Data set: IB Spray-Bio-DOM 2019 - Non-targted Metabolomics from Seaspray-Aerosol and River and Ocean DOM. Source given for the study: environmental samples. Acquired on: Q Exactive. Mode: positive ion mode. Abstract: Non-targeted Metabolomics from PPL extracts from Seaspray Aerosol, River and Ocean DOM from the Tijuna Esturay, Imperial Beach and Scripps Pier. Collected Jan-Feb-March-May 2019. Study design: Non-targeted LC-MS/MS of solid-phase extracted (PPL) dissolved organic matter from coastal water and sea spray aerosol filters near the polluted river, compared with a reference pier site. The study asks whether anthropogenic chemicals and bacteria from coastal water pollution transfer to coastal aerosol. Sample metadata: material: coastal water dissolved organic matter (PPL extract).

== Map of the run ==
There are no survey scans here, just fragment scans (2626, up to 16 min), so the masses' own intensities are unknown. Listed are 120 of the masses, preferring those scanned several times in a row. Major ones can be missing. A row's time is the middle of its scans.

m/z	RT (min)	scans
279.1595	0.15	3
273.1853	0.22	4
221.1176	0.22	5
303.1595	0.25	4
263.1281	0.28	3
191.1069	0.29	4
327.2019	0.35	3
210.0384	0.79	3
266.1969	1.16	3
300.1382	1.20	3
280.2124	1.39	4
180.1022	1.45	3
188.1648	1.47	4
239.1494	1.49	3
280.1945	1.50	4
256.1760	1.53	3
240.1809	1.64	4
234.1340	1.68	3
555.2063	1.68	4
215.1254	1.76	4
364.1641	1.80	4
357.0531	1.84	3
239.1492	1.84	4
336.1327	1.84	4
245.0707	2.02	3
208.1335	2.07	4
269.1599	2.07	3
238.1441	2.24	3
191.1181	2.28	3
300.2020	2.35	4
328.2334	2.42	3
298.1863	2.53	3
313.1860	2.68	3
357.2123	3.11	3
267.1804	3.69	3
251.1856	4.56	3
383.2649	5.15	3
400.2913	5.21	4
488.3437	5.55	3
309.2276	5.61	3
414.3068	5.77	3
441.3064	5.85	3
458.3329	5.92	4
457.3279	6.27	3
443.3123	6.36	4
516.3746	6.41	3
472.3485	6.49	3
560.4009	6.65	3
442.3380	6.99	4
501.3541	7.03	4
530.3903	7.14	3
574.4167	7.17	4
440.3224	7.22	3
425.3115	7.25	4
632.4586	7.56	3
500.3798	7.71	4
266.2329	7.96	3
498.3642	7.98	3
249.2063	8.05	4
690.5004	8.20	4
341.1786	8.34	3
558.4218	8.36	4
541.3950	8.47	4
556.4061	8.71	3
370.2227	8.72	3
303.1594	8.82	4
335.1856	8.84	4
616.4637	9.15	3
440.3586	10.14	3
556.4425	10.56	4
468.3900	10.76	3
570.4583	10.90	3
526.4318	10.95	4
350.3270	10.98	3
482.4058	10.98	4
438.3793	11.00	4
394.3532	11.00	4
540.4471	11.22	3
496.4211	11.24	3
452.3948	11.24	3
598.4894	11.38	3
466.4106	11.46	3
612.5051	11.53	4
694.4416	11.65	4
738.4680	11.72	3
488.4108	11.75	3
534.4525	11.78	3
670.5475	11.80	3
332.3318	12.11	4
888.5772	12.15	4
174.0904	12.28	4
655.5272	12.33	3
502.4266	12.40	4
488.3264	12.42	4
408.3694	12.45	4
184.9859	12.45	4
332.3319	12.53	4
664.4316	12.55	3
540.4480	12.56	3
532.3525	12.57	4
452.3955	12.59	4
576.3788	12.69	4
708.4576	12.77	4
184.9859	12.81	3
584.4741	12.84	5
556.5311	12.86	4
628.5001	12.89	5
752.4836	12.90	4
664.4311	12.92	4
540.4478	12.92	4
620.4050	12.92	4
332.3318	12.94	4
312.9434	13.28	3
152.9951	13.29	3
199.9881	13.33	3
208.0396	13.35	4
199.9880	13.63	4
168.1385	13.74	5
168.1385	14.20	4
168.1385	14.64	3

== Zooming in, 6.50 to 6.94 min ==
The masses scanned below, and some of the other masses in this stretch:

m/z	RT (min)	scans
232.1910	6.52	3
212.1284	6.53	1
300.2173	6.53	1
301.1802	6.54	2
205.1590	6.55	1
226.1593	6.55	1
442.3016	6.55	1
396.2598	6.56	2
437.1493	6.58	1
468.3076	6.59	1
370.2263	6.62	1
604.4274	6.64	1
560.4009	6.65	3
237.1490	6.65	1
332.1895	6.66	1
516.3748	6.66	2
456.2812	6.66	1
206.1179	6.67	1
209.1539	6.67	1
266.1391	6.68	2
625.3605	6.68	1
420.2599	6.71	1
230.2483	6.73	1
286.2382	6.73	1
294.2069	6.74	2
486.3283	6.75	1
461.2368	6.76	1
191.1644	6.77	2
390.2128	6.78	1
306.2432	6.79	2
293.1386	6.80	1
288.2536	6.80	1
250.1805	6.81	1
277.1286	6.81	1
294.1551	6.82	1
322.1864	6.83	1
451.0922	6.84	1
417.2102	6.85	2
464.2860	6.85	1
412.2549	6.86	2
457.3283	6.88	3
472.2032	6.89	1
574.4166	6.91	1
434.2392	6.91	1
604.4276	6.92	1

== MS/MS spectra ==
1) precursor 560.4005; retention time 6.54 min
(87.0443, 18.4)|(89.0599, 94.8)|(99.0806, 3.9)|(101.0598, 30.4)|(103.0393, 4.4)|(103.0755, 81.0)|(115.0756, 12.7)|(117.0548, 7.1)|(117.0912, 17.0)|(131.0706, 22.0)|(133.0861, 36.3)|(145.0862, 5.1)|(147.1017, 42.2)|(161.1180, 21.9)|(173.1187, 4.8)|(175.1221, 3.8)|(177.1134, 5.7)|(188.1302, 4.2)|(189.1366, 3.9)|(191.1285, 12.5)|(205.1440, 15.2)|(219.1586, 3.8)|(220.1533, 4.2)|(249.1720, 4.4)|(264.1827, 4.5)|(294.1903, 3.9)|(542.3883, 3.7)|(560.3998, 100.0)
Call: C26H58NO11+; most likely C26H54O11 as [M+NH4]+. No structure assigned. (p = 0.95). Class: Organooxygen compounds.
Peaks:
m/z 87.0443 C4H7O2+
m/z 89.0599 C4H9O2+
m/z 99.0806 C6H11O+
m/z 101.0598 C5H9O2+
m/z 103.0393 C4H7O3+
m/z 103.0755 C5H11O2+
m/z 115.0756 C6H11O2+
m/z 117.0548 C5H9O3+
m/z 117.0912 C6H13O2+
m/z 131.0706 C6H11O3+
m/z 133.0861 C6H13O3+
m/z 145.0862 C7H13O3+
m/z 147.1017 C7H15O3+
m/z 161.1180 C8H17O3+
m/z 191.1285 C9H19O4+
m/z 205.1440 C10H21O4+
m/z 560.3998 C26H58NO11+ precursor

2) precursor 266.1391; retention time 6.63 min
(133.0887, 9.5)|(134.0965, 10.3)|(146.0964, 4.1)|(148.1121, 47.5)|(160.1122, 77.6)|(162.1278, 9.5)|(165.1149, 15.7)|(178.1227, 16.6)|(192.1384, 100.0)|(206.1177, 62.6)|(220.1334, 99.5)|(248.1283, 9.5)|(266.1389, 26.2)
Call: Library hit: COCC(=O)N(c1c(C)cccc1C)C(C)C(=O)O; C14H19NO4; [M+H]+.
Peaks:
m/z 134.0965 C9H12N+
m/z 146.0964 C10H12N+
m/z 148.1121 C10H14N+
m/z 160.1122 C11H14N+
m/z 162.1278 C11H16N+
m/z 165.1149 C10H15NO+•
m/z 178.1227 C11H16NO+
m/z 192.1384 C12H18NO+
m/z 206.1177 C12H16NO2+
m/z 220.1334 C13H18NO2+
m/z 248.1283 C14H18NO3+
m/z 266.1389 C14H20NO4+ precursor

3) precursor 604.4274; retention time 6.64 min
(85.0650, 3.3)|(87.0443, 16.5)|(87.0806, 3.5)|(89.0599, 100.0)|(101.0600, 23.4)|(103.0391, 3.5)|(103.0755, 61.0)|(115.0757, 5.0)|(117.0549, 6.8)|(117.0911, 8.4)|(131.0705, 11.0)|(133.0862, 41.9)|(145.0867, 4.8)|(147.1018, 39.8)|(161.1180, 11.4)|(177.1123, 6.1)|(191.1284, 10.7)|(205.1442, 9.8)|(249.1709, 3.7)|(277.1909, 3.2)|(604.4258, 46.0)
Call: C28H62NO12+; most likely C28H58O12 as [M+NH4]+. No structure assigned. (p = 0.94). Class: Organooxygen compounds.
Peaks:
m/z 87.0443 C4H7O2+
m/z 89.0599 C4H9O2+
m/z 101.0600 C5H9O2+
m/z 103.0755 C5H11O2+
m/z 115.0757 C6H11O2+
m/z 117.0549 C5H9O3+
m/z 117.0911 C6H13O2+
m/z 131.0705 C6H11O3+
m/z 133.0862 C6H13O3+
m/z 145.0867 C7H13O3+
m/z 147.1018 C7H15O3+
m/z 161.1180 C8H17O3+
m/z 177.1123 C8H17O4+
m/z 191.1284 C9H19O4+
m/z 205.1442 C10H21O4+
m/z 604.4258 C28H62NO12+ precursor

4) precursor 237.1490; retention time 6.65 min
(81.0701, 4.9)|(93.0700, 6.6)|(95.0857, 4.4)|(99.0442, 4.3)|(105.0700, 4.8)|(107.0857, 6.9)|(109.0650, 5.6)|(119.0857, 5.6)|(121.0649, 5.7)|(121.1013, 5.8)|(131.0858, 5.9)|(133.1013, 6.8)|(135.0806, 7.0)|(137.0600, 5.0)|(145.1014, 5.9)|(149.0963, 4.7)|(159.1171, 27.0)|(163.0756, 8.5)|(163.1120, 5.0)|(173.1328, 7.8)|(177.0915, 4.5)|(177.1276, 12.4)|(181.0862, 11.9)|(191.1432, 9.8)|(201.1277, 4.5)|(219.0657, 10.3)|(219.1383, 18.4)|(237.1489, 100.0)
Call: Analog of parthenolide (C=C1C(=O)OC2C1CCC(C)=CCCC1(C)OC21); mass difference -12.0000, -C. Ion C14H21O3+, neutral C14H20O3. Treat the relationship as a lead only.
Peaks:
m/z 81.0701 C6H9+
m/z 93.0700 C7H9+
m/z 95.0857 C7H11+
m/z 105.0700 C8H9+
m/z 107.0857 C8H11+
m/z 109.0650 C7H9O+
m/z 119.0857 C9H11+
m/z 121.0649 C8H9O+
m/z 121.1013 C9H13+
m/z 131.0858 C10H11+
m/z 133.1013 C10H13+
m/z 135.0806 C9H11O+
m/z 137.0600 C8H9O2+
m/z 145.1014 C11H13+
m/z 149.0963 C10H13O+
m/z 159.1171 C12H15+
m/z 163.0756 C10H11O2+
m/z 163.1120 C11H15O+
m/z 173.1328 C13H17+
m/z 177.0915 C11H13O2+
m/z 177.1276 C12H17O+
m/z 191.1432 C13H19O+
m/z 201.1277 C14H17O+
m/z 219.1383 C14H19O2+
m/z 237.1489 C14H21O3+ precursor

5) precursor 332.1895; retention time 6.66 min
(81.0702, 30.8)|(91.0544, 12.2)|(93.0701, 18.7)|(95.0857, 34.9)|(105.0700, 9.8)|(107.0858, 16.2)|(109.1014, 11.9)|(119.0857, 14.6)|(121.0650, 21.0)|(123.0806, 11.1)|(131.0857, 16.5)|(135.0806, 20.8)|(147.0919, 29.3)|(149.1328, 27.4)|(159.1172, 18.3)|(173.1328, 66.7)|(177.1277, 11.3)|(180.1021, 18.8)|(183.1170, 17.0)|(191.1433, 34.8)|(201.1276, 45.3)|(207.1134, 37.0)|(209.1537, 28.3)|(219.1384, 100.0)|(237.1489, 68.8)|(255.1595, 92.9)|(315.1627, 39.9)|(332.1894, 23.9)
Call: Composition C16H30NO4S+; not identified further. (p = 0.90).
Peaks:
m/z 81.0702 C6H9+
m/z 91.0544 C7H7+
m/z 93.0701 C7H9+
m/z 95.0857 C7H11+
m/z 105.0700 C8H9+
m/z 107.0858 C8H11+
m/z 109.1014 C8H13+
m/z 119.0857 C9H11+
m/z 121.0650 C8H9O+
m/z 123.0806 C8H11O+
m/z 131.0857 C10H11+
m/z 135.0806 C9H11O+
m/z 149.1328 C11H17+
m/z 159.1172 C12H15+
m/z 173.1328 C13H17+
m/z 177.1277 C12H17O+
m/z 180.1021 C10H14NO2+
m/z 183.1170 C14H15+
m/z 191.1433 C13H19O+
m/z 201.1276 C14H17O+
m/z 209.1537 C13H21O2+
m/z 219.1384 C14H19O2+
m/z 237.1489 C14H21O3+
m/z 255.1595 C14H23O4+
m/z 315.1627 C16H27O4S+
m/z 332.1894 C16H30NO4S+ precursor

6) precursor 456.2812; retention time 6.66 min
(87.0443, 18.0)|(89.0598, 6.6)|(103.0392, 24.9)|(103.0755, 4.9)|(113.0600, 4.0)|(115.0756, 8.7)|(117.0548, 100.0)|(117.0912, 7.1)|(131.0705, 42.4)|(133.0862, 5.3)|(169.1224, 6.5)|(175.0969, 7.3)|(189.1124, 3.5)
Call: C20H42NO10+; most likely C20H38O10 as [M+NH4]+. No structure assigned. (p = 0.94). Class: Carboxylic acids and derivatives.
Peaks:
m/z 87.0443 C4H7O2+
m/z 89.0598 C4H9O2+
m/z 103.0392 C4H7O3+
m/z 103.0755 C5H11O2+
m/z 115.0756 C6H11O2+
m/z 117.0548 C5H9O3+
m/z 117.0912 C6H13O2+
m/z 131.0705 C6H11O3+
m/z 133.0862 C6H13O3+
m/z 169.1224 C10H17O2+
m/z 175.0969 C8H15O4+

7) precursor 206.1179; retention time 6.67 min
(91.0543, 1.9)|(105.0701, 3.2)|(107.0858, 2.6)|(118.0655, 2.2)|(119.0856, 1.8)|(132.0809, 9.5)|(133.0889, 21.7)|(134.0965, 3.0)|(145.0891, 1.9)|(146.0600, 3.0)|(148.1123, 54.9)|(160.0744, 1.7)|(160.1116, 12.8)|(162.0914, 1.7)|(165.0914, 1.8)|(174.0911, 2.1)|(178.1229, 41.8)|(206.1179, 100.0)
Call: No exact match. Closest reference: 7-(Ethylamino)-4-methylcoumarin, CCNc1ccc2c(C)cc(=O)oc2c1 ([M+H]+ 204.1019), shifted by +2.0157 (+H2). Ion C12H16NO2+, neutral C12H15NO2. The link is tentative.
Peaks:
m/z 91.0543 C7H7+
m/z 105.0701 C8H9+
m/z 107.0858 C8H11+
m/z 118.0655 C8H8N+
m/z 119.0856 C9H11+
m/z 132.0809 C9H10N+
m/z 134.0965 C9H12N+
m/z 146.0600 C9H8NO+
m/z 148.1123 C10H14N+
m/z 160.1116 C11H14N+
m/z 162.0914 C10H12NO+
m/z 178.1229 C11H16NO+
m/z 206.1179 C12H16NO2+ precursor

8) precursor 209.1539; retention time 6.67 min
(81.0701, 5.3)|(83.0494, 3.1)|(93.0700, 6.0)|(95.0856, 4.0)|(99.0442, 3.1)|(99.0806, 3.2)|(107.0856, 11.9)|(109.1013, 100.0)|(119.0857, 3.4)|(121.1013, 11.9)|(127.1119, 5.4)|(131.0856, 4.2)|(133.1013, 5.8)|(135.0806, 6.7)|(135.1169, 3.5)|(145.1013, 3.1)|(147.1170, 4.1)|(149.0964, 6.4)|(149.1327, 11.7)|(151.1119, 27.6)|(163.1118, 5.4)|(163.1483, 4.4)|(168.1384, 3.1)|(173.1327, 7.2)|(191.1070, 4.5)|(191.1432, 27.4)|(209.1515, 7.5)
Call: Composition C13H21O2+; not identified further. (p = 1.00).
Peaks:
m/z 81.0701 C6H9+
m/z 93.0700 C7H9+
m/z 107.0856 C8H11+
m/z 109.1013 C8H13+
m/z 121.1013 C9H13+
m/z 127.1119 C8H15O+
m/z 131.0856 C10H11+
m/z 133.1013 C10H13+
m/z 135.0806 C9H11O+
m/z 147.1170 C11H15+
m/z 149.0964 C10H13O+
m/z 149.1327 C11H17+
m/z 151.1119 C10H15O+
m/z 163.1118 C11H15O+
m/z 163.1483 C12H19+
m/z 173.1327 C13H17+
m/z 191.1432 C13H19O+
m/z 209.1515 C13H21O2+ precursor

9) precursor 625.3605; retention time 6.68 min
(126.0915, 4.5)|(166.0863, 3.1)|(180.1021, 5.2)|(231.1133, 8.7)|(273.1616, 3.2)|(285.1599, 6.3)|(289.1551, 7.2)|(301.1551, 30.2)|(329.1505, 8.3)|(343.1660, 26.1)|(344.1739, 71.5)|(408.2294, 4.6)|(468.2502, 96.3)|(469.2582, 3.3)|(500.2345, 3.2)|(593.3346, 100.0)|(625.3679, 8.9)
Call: C34H49N4O7+; most likely C34H48N4O7 as [M+H]+. No structure assigned. (p = 0.96). Class: Tetrapyrroles and derivatives.
Peaks:
m/z 126.0915 C7H12NO+
m/z 180.1021 C10H14NO2+
m/z 231.1133 C13H15N2O2+
m/z 285.1599 C17H21N2O2+
m/z 289.1551 C16H21N2O3+
m/z 301.1551 C17H21N2O3+
m/z 329.1505 C18H21N2O4+
m/z 343.1660 C19H23N2O4+
m/z 344.1739 C19H24N2O4+•
m/z 408.2294 C24H30N3O3+
m/z 468.2502 C26H34N3O5+
m/z 593.3346 C33H45N4O6+
m/z 625.3679 C34H49N4O7+ precursor

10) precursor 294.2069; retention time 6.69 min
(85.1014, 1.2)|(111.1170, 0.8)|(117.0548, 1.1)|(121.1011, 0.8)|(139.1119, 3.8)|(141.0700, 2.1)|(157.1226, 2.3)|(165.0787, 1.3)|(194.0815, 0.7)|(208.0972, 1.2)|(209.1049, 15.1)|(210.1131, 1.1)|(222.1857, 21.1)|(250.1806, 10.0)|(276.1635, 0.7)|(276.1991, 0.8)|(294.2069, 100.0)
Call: Composition C17H28NO3+; not identified further. (p = 0.99).
Peaks:
m/z 85.1014 C6H13+
m/z 117.0548 C5H9O3+
m/z 139.1119 C9H15O+
m/z 141.0700 C11H9+
m/z 157.1226 C9H17O2+
m/z 208.0972 C11H14NO3+
m/z 209.1049 C11H15NO3+•
m/z 210.1131 C11H16NO3+
m/z 222.1857 C14H24NO+
m/z 250.1806 C15H24NO2+
m/z 294.2069 C17H28NO3+ precursor

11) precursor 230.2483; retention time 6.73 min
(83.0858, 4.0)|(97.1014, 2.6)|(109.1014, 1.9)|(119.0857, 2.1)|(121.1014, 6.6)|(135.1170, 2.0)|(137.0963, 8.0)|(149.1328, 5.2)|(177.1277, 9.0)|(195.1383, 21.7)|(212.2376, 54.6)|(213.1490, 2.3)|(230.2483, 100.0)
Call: C14H32NO+; most likely C14H31NO as [M+H]+. No structure assigned. (p = 0.99).
Peaks:
m/z 83.0858 C6H11+
m/z 97.1014 C7H13+
m/z 212.2376 C14H30N+
m/z 230.2483 C14H32NO+ precursor

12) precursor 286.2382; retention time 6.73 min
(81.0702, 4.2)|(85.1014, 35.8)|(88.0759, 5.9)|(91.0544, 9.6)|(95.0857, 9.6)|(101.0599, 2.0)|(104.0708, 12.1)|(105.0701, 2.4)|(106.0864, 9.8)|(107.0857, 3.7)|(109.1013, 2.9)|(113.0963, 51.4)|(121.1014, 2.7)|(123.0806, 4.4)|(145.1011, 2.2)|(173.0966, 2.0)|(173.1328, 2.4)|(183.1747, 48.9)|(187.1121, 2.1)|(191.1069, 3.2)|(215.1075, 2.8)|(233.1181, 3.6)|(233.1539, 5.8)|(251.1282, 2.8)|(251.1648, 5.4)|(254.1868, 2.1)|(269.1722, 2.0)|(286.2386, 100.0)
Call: Tentative composition C16H32NO3+. (p = 0.87).
Peaks:
m/z 81.0702 C6H9+
m/z 85.1014 C6H13+
m/z 91.0544 C7H7+
m/z 95.0857 C7H11+
m/z 105.0701 C8H9+
m/z 107.0857 C8H11+
m/z 109.1013 C8H13+
m/z 113.0963 C7H13O+
m/z 121.1014 C9H13+
m/z 123.0806 C8H11O+
m/z 145.1011 C11H13+
m/z 173.1328 C13H17+
m/z 183.1747 C12H23O+
m/z 286.2386 C16H32NO3+ precursor

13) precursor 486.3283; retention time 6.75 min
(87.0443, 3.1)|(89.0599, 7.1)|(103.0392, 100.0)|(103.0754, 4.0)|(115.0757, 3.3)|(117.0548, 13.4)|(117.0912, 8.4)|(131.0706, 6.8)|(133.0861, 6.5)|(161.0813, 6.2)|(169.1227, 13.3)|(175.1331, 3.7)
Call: C22H48NO10+; most likely C22H44O10 as [M+NH4]+. No structure assigned. (p = 0.95). Class: Carboxylic acids and derivatives.
Peaks:
m/z 89.0599 C4H9O2+
m/z 103.0392 C4H7O3+
m/z 103.0754 C5H11O2+
m/z 117.0548 C5H9O3+
m/z 117.0912 C6H13O2+
m/z 131.0706 C6H11O3+
m/z 133.0861 C6H13O3+
m/z 161.0813 C7H13O4+
m/z 169.1227 C10H17O2+

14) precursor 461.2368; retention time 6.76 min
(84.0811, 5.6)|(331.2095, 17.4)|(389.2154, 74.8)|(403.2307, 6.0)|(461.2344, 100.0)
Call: Tentative composition C20H38NaO10+. (p = 0.57).
Peaks:
m/z 331.2095 C15H32NaO6+
m/z 389.2154 C17H34NaO8+
m/z 403.2307 C18H36NaO8+
m/z 461.2344 C20H38NaO10+ precursor
Possible structures for C20H38O10 [M+Na]+ (probability):
C=CCOCCOCCOCCOCCOCCOCCOCCOCCC(=O)O: 0.18
C=CC(=O)OCCOCCOCCOCCOCCOCCOCCOCCOC: 0.11
other: 0.71

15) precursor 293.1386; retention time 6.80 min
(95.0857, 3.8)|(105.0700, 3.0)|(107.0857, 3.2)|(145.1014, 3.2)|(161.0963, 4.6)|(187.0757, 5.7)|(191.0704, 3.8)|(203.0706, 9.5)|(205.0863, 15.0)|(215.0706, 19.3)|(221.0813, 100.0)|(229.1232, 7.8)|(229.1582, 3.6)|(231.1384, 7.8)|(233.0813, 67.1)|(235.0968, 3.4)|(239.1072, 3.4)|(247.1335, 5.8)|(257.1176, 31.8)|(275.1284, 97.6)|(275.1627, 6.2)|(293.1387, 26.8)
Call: C16H21O5+; most likely C16H20O5 as [M+H]+. No structure assigned. (p = 0.80).
Peaks:
m/z 161.0963 C11H13O+
m/z 187.0757 C12H11O2+
m/z 203.0706 C12H11O3+
m/z 205.0863 C12H13O3+
m/z 215.0706 C13H11O3+
m/z 221.0813 C12H13O4+
m/z 229.1232 C15H17O2+
m/z 231.1384 C15H19O2+
m/z 233.0813 C13H13O4+
m/z 247.1335 C15H19O3+
m/z 257.1176 C16H17O3+
m/z 275.1284 C16H19O4+
m/z 293.1387 C16H21O5+ precursor

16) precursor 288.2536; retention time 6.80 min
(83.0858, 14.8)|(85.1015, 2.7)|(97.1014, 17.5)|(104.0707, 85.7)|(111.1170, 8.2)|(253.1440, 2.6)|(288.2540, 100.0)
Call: Composition C16H34NO3+; not identified further. (p = 0.99).
Peaks:
m/z 83.0858 C6H11+
m/z 97.1014 C7H13+
m/z 104.0707 C4H10NO2+
m/z 111.1170 C8H15+
m/z 288.2540 C16H34NO3+ precursor

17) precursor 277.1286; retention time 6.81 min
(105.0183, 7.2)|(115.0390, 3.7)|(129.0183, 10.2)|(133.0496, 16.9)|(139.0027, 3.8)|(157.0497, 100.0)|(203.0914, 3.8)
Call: C12H20O7, seen as [M+H]+. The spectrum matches Triethyl citrate, CCOC(=O)CC(O)(CC(=O)OCC)C(=O)OCC (MSI level 2). Isomers are not excluded. Class: Organic acids and derivatives / Carboxylic acids and derivatives.
Peaks:
m/z 105.0183 C3H5O4+
m/z 115.0390 C5H7O3+
m/z 129.0183 C5H5O4+
m/z 133.0496 C5H9O4+
m/z 157.0497 C7H9O4+
m/z 203.0914 C9H15O5+

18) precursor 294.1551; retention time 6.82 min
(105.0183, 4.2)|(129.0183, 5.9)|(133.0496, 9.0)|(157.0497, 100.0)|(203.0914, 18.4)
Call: Comes out with scan 17, and together they fit one molecule, C12H20O7, as [M+H]+ there and [M+NH4]+ here. [M+NH4]+, C12H20O7, CCOC(=O)CC(O)(CC(=O)OCC)C(=O)OCC, Triethyl citrate [level 2]. Class: Carboxylic acids and derivatives.
Peaks:
m/z 105.0183 C3H5O4+
m/z 129.0183 C5H5O4+
m/z 133.0496 C5H9O4+
m/z 157.0497 C7H9O4+
m/z 203.0914 C9H15O5+

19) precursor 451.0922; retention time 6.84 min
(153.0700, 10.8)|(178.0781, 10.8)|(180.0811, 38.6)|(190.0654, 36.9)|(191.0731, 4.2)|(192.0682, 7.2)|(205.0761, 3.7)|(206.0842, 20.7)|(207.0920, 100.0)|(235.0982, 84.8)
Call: Formula candidates: C18H19N4O8S+ 0.54. The first would be C18H18N4O8S as [M+H]+. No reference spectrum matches.

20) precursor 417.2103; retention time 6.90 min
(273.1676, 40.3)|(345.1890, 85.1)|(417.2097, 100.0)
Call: C18H34NaO9+; most likely C18H34O9 as [M+Na]+. No structure assigned. (p = 0.95). Class: Carboxylic acids and derivatives.
Peaks:
m/z 273.1676 C12H26NaO5+
m/z 345.1890 C15H30NaO7+
m/z 417.2097 C18H34NaO9+ precursor
Possible structures for C18H34O9 [M+Na]+ (probability):
O=C(O)CCOCCCOCCCOCCCOCCCOCCC(=O)O (in silico): 0.15
C=CCOCCOCCOCCOCCOCCOCCOCCC(=O)O: 0.08
other: 0.77

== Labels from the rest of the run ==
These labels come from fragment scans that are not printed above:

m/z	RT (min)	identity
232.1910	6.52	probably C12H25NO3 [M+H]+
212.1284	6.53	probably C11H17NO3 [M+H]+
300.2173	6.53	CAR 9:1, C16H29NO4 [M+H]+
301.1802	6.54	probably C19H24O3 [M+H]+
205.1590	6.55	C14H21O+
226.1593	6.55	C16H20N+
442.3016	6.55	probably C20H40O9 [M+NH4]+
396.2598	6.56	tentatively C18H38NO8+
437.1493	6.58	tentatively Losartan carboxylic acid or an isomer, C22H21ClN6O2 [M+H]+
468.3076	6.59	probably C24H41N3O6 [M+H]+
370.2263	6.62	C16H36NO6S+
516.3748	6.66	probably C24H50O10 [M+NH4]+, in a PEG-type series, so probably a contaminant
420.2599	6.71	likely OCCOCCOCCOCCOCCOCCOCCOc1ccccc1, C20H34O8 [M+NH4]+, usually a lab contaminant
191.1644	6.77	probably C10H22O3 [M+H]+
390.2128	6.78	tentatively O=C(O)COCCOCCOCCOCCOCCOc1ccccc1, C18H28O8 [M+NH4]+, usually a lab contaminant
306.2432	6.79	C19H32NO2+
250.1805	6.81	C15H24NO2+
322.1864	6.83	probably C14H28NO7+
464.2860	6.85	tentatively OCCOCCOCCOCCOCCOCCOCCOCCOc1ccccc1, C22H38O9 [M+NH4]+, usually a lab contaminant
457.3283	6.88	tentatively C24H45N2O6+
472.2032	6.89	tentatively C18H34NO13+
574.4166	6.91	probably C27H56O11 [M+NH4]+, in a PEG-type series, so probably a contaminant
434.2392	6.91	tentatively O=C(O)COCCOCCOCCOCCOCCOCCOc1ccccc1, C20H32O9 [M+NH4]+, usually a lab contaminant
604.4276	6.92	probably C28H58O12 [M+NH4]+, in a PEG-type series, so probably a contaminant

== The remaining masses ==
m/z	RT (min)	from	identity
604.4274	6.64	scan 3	probably C28H58O12 [M+NH4]+, in a PEG-type series, so probably a contaminant
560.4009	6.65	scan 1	probably C26H54O11 [M+NH4]+, in a PEG-type series, so probably a contaminant
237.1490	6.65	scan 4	C14H21O3+
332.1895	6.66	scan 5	C16H30NO4S+
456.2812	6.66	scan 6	probably C20H38O10 [M+NH4]+
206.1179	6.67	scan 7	probably C12H15NO2 [M+H]+
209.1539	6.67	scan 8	C13H21O2+
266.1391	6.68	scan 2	putatively COCC(=O)N(c1c(C)cccc1C)C(C)C(=O)O, C14H19NO4 [M+H]+
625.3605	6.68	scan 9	probably C34H48N4O7 [M+H]+
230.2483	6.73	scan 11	probably C14H31NO [M+H]+
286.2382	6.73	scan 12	tentatively C16H32NO3+
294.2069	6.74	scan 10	C17H28NO3+
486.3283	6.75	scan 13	probably C22H44O10 [M+NH4]+
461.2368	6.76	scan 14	tentatively C20H38NaO10+
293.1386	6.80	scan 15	probably C16H20O5 [M+H]+
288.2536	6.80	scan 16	C16H34NO3+
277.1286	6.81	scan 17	putatively Triethyl citrate, C12H20O7 [M+H]+, usually a lab contaminant
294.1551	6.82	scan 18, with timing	probably [M+NH4]+ of the molecule that gives 277.1286 (putatively Triethyl citrate), usually a lab contaminant
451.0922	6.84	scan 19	unknown
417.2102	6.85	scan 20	probably C18H34O9 [M+Na]+
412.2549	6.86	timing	probably [M+NH4]+ of the molecule that gives 417.2102 (C18H34O9)

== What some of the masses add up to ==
- At 6.81 min, 2 masses probably come from one molecule, putatively Triethyl citrate (C12H20O7), usually a lab contaminant: 277.1286 [M+H]+ and 294.1551 [M+NH4]+.
- At 6.85 min, 2 masses probably come from one molecule, C18H34O9: 417.2102 [M+Na]+ and 412.2549 [M+NH4]+.